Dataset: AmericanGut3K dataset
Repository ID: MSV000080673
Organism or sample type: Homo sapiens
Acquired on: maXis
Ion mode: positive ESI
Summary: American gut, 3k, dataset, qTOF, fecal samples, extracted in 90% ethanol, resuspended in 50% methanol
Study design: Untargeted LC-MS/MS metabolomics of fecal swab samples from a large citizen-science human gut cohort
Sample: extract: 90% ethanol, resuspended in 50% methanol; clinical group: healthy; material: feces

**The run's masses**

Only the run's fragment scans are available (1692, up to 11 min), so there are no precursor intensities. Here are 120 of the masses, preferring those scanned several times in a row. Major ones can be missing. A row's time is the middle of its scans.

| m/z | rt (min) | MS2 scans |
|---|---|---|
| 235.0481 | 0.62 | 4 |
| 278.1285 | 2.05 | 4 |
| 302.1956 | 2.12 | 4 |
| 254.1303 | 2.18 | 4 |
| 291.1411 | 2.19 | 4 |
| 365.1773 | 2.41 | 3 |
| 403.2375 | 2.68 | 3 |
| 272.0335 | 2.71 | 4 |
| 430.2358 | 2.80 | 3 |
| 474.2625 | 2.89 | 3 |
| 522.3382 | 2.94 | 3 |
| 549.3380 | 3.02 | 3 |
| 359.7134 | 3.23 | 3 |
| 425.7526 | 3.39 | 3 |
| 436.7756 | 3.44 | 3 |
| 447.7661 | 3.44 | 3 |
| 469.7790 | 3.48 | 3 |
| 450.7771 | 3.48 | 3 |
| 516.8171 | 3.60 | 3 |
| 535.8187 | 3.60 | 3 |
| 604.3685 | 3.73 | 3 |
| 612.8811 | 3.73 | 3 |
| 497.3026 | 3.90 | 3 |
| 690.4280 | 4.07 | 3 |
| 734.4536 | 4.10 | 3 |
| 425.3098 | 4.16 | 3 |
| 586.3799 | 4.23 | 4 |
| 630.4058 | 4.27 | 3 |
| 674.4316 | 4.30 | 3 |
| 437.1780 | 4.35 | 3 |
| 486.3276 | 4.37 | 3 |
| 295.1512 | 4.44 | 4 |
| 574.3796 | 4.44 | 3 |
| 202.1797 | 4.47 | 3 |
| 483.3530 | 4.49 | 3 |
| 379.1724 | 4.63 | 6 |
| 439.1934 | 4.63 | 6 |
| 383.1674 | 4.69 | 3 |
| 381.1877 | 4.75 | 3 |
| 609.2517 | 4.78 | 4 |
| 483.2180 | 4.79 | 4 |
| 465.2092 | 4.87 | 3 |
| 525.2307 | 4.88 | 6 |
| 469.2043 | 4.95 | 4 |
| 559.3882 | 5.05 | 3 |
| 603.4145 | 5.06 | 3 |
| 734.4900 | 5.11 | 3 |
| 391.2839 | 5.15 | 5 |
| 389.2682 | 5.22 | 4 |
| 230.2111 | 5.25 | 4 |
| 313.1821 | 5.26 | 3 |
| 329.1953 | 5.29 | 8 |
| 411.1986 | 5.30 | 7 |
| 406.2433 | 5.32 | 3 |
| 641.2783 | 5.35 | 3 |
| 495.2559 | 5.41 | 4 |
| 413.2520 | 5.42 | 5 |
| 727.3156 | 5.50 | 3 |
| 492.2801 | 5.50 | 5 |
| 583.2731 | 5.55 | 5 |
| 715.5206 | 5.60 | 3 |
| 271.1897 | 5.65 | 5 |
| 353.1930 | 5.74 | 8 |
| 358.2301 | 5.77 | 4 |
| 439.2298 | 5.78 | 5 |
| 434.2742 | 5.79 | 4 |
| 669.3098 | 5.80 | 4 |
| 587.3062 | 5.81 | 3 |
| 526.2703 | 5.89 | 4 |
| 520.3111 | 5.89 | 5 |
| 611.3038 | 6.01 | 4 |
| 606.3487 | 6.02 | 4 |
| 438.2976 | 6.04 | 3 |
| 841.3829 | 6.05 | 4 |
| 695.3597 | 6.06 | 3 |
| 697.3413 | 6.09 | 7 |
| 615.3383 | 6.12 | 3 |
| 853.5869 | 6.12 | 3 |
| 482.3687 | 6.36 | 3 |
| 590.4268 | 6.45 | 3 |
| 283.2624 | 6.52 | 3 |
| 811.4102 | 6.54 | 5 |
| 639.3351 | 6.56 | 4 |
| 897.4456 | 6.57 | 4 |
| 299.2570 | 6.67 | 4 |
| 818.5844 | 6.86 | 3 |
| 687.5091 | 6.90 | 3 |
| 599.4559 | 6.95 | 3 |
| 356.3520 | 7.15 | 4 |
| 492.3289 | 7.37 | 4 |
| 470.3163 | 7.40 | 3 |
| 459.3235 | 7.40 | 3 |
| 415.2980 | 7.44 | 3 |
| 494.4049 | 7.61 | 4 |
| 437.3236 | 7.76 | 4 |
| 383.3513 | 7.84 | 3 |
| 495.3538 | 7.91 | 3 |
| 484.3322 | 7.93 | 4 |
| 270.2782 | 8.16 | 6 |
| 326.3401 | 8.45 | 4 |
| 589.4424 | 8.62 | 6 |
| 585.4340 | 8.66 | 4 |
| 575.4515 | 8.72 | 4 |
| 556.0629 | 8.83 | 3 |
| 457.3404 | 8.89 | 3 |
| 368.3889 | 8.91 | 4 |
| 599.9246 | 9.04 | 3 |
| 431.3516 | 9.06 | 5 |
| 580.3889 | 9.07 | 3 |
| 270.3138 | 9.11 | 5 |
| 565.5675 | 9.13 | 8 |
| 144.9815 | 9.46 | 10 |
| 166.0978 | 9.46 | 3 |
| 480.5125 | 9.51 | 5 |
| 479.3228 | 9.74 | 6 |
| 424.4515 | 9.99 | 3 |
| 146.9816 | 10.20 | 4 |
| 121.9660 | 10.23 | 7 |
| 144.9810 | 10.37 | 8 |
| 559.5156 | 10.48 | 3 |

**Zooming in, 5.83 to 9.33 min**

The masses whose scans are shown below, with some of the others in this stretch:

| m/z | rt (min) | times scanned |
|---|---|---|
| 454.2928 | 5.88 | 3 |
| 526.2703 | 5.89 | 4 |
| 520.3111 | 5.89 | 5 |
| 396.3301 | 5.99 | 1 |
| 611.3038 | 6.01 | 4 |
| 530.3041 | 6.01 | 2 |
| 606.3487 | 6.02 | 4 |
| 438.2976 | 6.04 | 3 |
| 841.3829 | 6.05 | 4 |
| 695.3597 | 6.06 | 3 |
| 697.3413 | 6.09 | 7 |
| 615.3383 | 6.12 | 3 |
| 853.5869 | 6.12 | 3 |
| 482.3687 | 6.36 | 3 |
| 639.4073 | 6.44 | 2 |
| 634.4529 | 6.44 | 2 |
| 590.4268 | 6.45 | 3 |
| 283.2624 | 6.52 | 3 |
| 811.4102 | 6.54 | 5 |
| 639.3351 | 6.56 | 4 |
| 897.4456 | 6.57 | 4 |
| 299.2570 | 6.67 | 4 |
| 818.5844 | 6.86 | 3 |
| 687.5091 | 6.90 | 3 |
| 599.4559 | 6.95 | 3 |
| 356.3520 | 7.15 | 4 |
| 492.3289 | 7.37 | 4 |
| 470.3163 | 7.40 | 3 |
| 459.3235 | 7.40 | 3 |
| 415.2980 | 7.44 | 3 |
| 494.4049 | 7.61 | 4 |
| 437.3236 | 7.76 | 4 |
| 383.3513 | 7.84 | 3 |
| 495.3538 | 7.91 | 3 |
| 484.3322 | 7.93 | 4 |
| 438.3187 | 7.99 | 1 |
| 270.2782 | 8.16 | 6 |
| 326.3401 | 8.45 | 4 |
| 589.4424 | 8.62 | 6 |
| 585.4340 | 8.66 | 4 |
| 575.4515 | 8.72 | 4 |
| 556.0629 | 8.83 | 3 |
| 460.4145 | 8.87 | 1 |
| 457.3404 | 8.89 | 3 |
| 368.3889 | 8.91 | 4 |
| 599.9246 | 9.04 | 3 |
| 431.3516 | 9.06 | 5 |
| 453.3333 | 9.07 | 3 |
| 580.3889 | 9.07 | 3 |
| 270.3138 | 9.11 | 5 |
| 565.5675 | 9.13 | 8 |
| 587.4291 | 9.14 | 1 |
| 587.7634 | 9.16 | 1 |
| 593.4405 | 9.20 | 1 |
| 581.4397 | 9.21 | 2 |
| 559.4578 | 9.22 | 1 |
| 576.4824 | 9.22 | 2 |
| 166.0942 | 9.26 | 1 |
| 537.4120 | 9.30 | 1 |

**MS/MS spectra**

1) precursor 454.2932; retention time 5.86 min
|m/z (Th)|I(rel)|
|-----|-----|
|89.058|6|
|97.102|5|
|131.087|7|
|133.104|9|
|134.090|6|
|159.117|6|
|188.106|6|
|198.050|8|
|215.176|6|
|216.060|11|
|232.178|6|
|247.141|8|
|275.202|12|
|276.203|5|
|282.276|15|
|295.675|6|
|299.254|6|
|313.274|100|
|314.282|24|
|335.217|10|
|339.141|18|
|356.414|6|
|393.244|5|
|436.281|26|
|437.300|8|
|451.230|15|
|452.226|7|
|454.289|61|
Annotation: lysophosphatidylethanolamine; LPE 16:0; C21H44NO7P; [M+H]+. Branching and the place of the chain on the backbone are not determined.
Fragment ions:
- 159.117 = C12H15+
- 188.106 = C12H14NO+
- 313.274 = C19H37O3+
- 436.281 = C21H43NO6P+ loss of H2O
- 454.289 = C21H45NO7P+ (precursor)

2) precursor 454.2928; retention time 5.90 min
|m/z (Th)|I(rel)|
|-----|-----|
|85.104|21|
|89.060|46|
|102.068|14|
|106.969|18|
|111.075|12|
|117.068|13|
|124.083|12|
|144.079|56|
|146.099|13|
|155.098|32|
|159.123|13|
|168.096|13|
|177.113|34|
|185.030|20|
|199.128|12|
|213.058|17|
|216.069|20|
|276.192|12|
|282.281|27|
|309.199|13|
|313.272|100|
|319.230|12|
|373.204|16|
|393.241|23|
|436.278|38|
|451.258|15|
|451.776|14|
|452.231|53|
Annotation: Lipid: LPE 16:0 (C21H44NO7P, [M+H]+).
Fragment ions:
- 89.060 = C4H9O2+
- 313.272 = C19H37O3+
- 393.241 = C19H38O6P+ loss of C2H7NO

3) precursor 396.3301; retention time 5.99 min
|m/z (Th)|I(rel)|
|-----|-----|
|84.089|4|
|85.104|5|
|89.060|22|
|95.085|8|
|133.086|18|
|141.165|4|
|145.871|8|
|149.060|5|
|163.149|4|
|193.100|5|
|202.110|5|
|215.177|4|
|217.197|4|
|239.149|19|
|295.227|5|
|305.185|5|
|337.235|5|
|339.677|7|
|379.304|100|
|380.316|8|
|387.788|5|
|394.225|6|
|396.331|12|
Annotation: C20H46NO6+; most likely C20H42O6 as [M+NH4]+. No structure assigned. Estimated probability 0.90. Likely class: Organooxygen compounds.
Fragment ions:
- 89.060 = C4H9O2+
- 95.085 = C7H11+
- 163.149 = C12H19+
- 239.149 = C10H23O6+
- 379.304 = C20H43O6+ loss of NH3
- 396.331 = C20H46NO6+ (precursor)
Candidates for C20H42O6 [M+NH4]+, with the chance of each:
- 0.34 2-[2-[2-[2-(2-decoxyethoxy)ethoxy]ethoxy]ethoxy]ethanol, CCCCCCCCCCOCCOCCOCCOCCOCCO
- 0.11 CC(C)CCCCCCCOCCOCCOCCOCCOCCO
- 0.05 CCCCCCC(C)CCOCCOCCOCCOCCOCCO
- 0.05 CCCCC(C)CCCCOCCOCCOCCOCCOCCO
- 0.05 CCCCCCCC(C)COCCOCCOCCOCCOCCO
- 0.40 not listed

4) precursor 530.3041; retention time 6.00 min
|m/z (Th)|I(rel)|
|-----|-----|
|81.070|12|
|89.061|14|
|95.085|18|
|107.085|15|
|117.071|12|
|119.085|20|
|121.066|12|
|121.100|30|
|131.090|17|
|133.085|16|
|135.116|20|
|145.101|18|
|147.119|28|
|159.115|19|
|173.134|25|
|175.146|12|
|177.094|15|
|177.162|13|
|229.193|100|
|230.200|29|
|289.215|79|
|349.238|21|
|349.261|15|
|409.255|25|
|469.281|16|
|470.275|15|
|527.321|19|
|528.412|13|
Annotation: Small ions: 145.101 C11H13+, 135.116 C10H15+, 119.085 C9H11+, 107.085 C8H11+, 95.085 C7H11+, 81.070 C6H9+.

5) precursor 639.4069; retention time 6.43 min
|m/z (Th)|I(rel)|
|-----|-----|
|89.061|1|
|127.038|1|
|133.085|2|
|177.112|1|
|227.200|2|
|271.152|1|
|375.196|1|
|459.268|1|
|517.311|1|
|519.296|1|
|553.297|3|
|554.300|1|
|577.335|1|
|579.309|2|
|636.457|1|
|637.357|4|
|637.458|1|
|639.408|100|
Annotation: Composition C33H60NaO10+; not identified further. This ion alone may not settle the call.

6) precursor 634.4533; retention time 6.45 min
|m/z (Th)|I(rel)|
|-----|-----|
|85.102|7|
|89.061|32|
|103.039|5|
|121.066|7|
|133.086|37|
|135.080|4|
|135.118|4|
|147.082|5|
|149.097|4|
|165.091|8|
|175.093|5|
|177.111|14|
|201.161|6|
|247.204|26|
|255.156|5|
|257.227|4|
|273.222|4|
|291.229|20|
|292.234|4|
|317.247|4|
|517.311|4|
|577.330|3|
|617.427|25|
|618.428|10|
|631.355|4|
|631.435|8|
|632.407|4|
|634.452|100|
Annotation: [M+NH4]+ of C33H60O10, probably Nonoxynol-9, CCCCCCCCCc1ccc(OCCOCCOCCOCCOCCOCCOCCOCCOCCO)cc1. This scan alone may not settle the call. Estimated probability 0.73.
Fragment ions:
- 103.039 = C4H7O3+
- 135.080 = C9H11O+
- 149.097 = C10H13O+
- 165.091 = C10H13O2+
- 247.204 = C17H27O+ from *CCOc1ccc(CCCCCCCCC)cc1
- 257.227 = C19H29+
- 273.222 = C19H29O+
- 291.229 = C19H31O2+ from *CCOCCOc1ccc(CCCCCCCCC)cc1
- 317.247 = C21H33O2+
- 617.427 = C33H61O10+ loss of NH3
- 634.452 = C33H64NO10+ (precursor)
Candidates for C33H60O10 [M+NH4]+, with the chance of each:
- 0.73 Nonoxynol-9, CCCCCCCCCc1ccc(OCCOCCOCCOCCOCCOCCOCCOCCOCCO)cc1
- 0.06 CCC(C)CCC(CC)c1ccc(OCCOCCOCCOCCOCCOCCOCCOCCOCCO)cc1
- 0.04 CCCCCCCCCc1ccccc1OCCOCCOCCOCCOCCOCCOCCOCCOCCO
- 0.03 CCC(C)CC(C)(CC)c1ccc(OCCOCCOCCOCCOCCOCCOCCOCCOCCO)cc1
- 0.14 not listed

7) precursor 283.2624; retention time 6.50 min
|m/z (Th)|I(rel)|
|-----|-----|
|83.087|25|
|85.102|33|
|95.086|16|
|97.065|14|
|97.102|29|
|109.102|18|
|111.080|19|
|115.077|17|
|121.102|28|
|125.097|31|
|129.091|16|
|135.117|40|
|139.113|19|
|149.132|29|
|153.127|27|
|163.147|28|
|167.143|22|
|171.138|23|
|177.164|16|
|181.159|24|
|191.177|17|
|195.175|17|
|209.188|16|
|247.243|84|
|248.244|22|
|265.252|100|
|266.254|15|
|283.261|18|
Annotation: Composition C18H35O2+; not identified further. Estimated probability 1.00.
Fragment ions:
- 95.086 = C7H11+
- 97.065 = C6H9O+
- 97.102 = C7H13+
- 109.102 = C8H13+
- 111.080 = C7H11O+
- 121.102 = C9H13+
- 125.097 = C8H13O+
- 129.091 = C7H13O2+
- 135.117 = C10H15+
- 149.132 = C11H17+
- 153.127 = C10H17O+
- 167.143 = C11H19O+
- 171.138 = C10H19O2+
- 181.159 = C12H21O+
- 195.175 = C13H23O+ loss of C5H12O
- 247.243 = C18H31+ loss of 2 H2O
- 265.252 = C18H33O+ loss of H2O
- 283.261 = C18H35O2+ (precursor)

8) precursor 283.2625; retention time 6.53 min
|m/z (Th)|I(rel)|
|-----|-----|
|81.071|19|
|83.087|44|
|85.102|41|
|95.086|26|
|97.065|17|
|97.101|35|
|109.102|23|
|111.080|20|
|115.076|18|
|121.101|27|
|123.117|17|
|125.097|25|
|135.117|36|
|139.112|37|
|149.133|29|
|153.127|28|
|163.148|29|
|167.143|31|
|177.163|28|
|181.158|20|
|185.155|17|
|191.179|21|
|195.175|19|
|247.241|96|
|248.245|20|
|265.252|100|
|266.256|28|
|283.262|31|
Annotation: Composition C18H35O2+; not identified further. Estimated probability 1.00.
Fragment ions:
- 95.086 = C7H11+
- 97.065 = C6H9O+
- 97.101 = C7H13+
- 111.080 = C7H11O+
- 121.101 = C9H13+
- 123.117 = C9H15+
- 125.097 = C8H13O+
- 135.117 = C10H15+
- 139.112 = C9H15O+
- 153.127 = C10H17O+
- 167.143 = C11H19O+
- 181.158 = C12H21O+
- 195.175 = C13H23O+ loss of C5H12O
- 247.241 = C18H31+ loss of 2 H2O
- 265.252 = C18H33O+ loss of H2O
- 283.262 = C18H35O2+ (precursor)

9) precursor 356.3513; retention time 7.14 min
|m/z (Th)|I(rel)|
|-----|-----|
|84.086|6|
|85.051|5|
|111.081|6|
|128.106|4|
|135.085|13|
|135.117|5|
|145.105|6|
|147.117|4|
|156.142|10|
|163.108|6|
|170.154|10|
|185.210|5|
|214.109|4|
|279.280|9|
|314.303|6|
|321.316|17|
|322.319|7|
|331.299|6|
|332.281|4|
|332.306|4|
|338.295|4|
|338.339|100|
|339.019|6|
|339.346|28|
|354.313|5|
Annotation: Composition C22H46NO2+; not identified further. Estimated probability 0.99.
Fragment ions:
- 111.081 = C7H11O+
- 128.106 = C7H14NO+
- 135.117 = C10H15+
- 147.117 = C11H15+
- 170.154 = C10H20NO+
- 314.303 = C19H40NO2+ loss of C3H6
- 321.316 = C22H41O+ loss of H2O + NH3
- 338.339 = C22H44NO+ loss of H2O

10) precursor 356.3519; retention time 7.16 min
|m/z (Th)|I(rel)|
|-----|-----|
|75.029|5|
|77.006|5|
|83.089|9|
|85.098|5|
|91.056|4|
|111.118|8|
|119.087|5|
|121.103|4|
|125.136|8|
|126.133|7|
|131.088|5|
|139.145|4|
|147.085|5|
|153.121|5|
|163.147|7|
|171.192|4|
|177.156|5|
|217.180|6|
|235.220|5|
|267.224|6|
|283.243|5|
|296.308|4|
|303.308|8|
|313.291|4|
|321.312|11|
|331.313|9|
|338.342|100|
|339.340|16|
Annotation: C22H46NO2+; most likely C22H45NO2 as [M+H]+. No structure assigned. Estimated probability 0.90.
Fragment ions:
- 163.147 = C12H19+
- 338.342 = C22H44NO+ loss of H2O

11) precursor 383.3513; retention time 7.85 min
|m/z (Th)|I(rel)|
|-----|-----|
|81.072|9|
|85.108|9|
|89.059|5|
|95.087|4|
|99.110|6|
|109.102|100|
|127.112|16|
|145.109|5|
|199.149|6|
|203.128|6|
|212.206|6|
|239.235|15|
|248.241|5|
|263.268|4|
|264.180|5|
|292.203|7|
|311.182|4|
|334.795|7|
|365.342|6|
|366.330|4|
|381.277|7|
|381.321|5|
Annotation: Composition C24H47O3+; not identified further. Estimated probability 0.98.
Fragment ions:
- 109.102 = C8H13+
- 127.112 = C8H15O+
- 365.342 = C24H45O2+ loss of H2O

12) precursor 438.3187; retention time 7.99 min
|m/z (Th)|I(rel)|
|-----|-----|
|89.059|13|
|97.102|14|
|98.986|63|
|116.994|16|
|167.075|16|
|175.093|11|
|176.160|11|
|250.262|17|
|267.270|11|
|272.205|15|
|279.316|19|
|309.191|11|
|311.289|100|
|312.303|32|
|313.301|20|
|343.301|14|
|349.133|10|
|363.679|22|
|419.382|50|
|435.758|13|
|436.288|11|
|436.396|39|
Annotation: Small ions: 97.102 C7H13+, 89.059 C4H9O2+.

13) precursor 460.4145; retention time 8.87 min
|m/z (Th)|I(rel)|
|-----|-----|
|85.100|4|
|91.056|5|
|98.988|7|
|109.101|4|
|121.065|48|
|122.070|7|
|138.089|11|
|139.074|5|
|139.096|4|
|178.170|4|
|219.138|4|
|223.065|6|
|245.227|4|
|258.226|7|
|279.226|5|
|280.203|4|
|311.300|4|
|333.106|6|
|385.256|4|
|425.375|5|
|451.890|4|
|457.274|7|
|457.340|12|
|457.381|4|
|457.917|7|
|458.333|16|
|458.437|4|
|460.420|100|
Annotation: Neutral losses: H2O + NH3 to 425.375. Small ions: 121.065 C8H9O+, 109.101 C8H13+, 85.100 C6H13+.

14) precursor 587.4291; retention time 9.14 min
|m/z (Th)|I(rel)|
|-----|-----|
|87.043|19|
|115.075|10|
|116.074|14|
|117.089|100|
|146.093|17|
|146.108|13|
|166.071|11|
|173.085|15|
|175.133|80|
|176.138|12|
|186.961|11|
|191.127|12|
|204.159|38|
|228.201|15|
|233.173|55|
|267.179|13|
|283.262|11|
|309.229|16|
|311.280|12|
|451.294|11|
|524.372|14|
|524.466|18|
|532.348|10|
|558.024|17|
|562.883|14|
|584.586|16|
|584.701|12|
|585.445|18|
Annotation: Ion formula probably C36H59O6+. This scan alone may not settle the call.

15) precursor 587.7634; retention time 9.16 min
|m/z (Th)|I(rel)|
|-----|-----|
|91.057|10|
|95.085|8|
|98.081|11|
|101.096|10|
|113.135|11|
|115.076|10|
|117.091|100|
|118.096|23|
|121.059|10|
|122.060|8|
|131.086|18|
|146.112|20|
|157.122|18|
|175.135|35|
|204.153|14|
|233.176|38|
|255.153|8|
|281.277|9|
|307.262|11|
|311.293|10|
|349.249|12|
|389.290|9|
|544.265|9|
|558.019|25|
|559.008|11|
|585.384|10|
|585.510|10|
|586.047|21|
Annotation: Small ions: 131.086 C10H11+, 122.060 C7H8NO+, 101.096 C6H13O+, 95.085 C7H11+.

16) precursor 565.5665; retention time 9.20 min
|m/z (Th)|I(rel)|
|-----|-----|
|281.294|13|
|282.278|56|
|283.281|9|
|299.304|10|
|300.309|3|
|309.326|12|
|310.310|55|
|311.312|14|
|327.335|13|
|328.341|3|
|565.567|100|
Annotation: Likely N-[2-(hexadecanoylamino)ethyl]octadecanamide, CCCCCCCCCCCCCCCCCC(=O)NCCNC(=O)CCCCCCCCCCCCCCC or a close isomer (C36H72N2O2, [M+H]+). Estimated probability 0.73. Likely class: Fatty Acyls.
Fragment ions:
- 281.294 = C18H37N2+
- 282.278 = C18H36NO+
- 299.304 = C18H39N2O+
- 309.326 = C20H41N2+
- 310.310 = C20H40NO+
- 327.335 = C20H43N2O+
- 565.567 = C36H73N2O2+ (precursor)

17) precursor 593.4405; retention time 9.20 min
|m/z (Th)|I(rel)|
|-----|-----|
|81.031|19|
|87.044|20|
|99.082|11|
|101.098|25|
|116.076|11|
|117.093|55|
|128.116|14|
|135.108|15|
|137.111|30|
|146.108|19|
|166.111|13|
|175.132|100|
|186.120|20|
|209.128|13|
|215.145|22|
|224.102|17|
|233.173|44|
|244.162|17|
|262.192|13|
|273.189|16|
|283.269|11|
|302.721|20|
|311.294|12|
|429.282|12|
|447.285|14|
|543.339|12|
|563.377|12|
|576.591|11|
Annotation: Small ions: 87.044 C4H7O2+.

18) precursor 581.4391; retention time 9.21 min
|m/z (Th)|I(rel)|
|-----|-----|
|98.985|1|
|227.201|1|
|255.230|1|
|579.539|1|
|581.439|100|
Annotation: Ion formula probably C32H62NaO7+. This ion alone may not settle the call.

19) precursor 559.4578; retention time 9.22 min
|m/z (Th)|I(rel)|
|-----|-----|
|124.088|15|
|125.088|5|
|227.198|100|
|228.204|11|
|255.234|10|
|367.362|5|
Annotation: Composition C32H63O7+; not identified further. This scan alone may not settle the call.

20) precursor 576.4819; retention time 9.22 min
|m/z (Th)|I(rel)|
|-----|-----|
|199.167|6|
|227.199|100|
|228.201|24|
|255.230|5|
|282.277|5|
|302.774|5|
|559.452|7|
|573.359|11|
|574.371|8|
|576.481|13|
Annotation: Ion formula probably C32H66NO7+. This ion alone may not settle the call. Estimated probability 0.87.
Fragment ions:
- 227.199 = C14H27O2+
- 255.230 = C16H31O2+
- 559.452 = C32H63O7+ loss of NH3
- 576.481 = C32H66NO7+ (precursor)

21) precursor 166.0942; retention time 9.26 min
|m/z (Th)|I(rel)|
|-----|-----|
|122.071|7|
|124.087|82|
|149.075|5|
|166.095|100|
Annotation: C10H13O2+; most likely C10H12O2 as [M+H]+. No structure assigned. What was isolated is the M+1 isotope of that ion. Estimated probability 0.74.

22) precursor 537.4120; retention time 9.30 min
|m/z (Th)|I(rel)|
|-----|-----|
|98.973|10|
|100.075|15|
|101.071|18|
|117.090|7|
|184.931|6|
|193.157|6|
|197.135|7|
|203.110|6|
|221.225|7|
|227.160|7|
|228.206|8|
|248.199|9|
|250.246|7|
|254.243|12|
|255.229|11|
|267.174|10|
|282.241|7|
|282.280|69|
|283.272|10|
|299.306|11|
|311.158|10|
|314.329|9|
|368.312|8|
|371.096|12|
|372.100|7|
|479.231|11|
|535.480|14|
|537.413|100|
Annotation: Ion formula probably C30H58NaO6+. This ion alone may not settle the call. Some main peaks are unassigned, so the spectrum may be mixed.

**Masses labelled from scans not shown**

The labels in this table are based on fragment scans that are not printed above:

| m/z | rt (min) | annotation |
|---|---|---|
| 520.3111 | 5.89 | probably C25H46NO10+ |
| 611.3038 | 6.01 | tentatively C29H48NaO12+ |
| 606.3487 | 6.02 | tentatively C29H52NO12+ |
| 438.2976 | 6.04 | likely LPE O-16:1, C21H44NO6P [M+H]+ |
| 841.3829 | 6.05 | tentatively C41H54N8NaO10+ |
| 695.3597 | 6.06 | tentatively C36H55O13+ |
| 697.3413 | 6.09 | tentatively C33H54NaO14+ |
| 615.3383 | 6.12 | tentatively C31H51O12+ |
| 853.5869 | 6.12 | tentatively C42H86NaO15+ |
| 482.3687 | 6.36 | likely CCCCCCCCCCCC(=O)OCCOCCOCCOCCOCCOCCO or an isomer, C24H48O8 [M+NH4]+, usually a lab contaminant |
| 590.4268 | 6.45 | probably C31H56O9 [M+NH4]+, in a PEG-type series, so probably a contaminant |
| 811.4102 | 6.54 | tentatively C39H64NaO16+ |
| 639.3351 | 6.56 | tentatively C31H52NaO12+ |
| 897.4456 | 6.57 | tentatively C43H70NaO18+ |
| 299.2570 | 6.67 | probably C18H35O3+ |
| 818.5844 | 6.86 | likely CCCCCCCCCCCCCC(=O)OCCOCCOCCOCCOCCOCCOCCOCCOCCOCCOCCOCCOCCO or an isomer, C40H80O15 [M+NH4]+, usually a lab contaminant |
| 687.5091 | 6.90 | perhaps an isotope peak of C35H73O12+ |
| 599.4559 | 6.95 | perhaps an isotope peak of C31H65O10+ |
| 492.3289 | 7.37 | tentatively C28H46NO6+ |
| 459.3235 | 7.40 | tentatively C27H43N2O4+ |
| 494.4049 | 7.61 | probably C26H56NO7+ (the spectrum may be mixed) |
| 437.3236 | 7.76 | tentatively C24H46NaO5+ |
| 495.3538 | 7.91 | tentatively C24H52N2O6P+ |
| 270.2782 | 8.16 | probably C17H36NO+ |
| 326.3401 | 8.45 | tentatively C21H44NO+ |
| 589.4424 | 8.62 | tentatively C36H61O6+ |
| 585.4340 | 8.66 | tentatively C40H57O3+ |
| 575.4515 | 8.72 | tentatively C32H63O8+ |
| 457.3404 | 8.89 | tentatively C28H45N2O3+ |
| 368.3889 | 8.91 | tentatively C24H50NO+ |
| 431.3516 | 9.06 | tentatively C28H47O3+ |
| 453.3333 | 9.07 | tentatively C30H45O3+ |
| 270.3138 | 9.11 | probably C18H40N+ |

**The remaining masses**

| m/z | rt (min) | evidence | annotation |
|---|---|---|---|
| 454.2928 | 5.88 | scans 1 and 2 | LPE 16:0, C21H44NO7P [M+H]+ |
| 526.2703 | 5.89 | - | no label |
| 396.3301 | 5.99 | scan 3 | probably C20H42O6 [M+NH4]+ |
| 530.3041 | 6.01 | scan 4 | no label |
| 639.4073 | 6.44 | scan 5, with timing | probably [M+Na]+ of the molecule that gives 634.4529 (likely Nonoxynol-9), usually a lab contaminant |
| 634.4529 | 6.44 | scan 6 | likely Nonoxynol-9, C33H60O10 [M+NH4]+, usually a lab contaminant |
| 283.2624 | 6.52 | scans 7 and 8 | C18H35O2+ |
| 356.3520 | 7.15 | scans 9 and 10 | probably C22H45NO2 [M+H]+ |
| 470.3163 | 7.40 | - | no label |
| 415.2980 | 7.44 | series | likely an ethoxylated polymer, in a series 44.026 Da apart in neutral mass |
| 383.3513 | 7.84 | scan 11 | C24H47O3+ |
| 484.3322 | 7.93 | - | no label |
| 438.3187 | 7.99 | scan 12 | no label |
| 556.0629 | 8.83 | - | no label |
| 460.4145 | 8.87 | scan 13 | no label |
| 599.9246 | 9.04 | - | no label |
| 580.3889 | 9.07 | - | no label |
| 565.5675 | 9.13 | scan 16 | likely N-[2-(hexadecanoylamino)ethyl]octadecanamide or an isomer, C36H72N2O2 [M+H]+, usually a lab contaminant |
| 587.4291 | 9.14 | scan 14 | tentatively C36H59O6+ |
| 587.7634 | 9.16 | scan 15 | no label |
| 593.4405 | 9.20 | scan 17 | no label |
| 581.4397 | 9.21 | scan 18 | tentatively C32H62NaO7+ |
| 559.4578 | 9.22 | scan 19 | probably C32H63O7+ |
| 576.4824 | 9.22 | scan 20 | tentatively C32H66NO7+ |
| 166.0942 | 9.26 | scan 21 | perhaps an isotope peak of C10H13O2+ |
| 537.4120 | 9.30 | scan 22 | tentatively C30H58NaO6+ (the spectrum may be mixed) |

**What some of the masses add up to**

- At 6.44 min, 2 masses probably come from one molecule, likely Nonoxynol-9 (C33H60O10), usually a lab contaminant: 634.4529 [M+NH4]+ and 639.4073 [M+Na]+.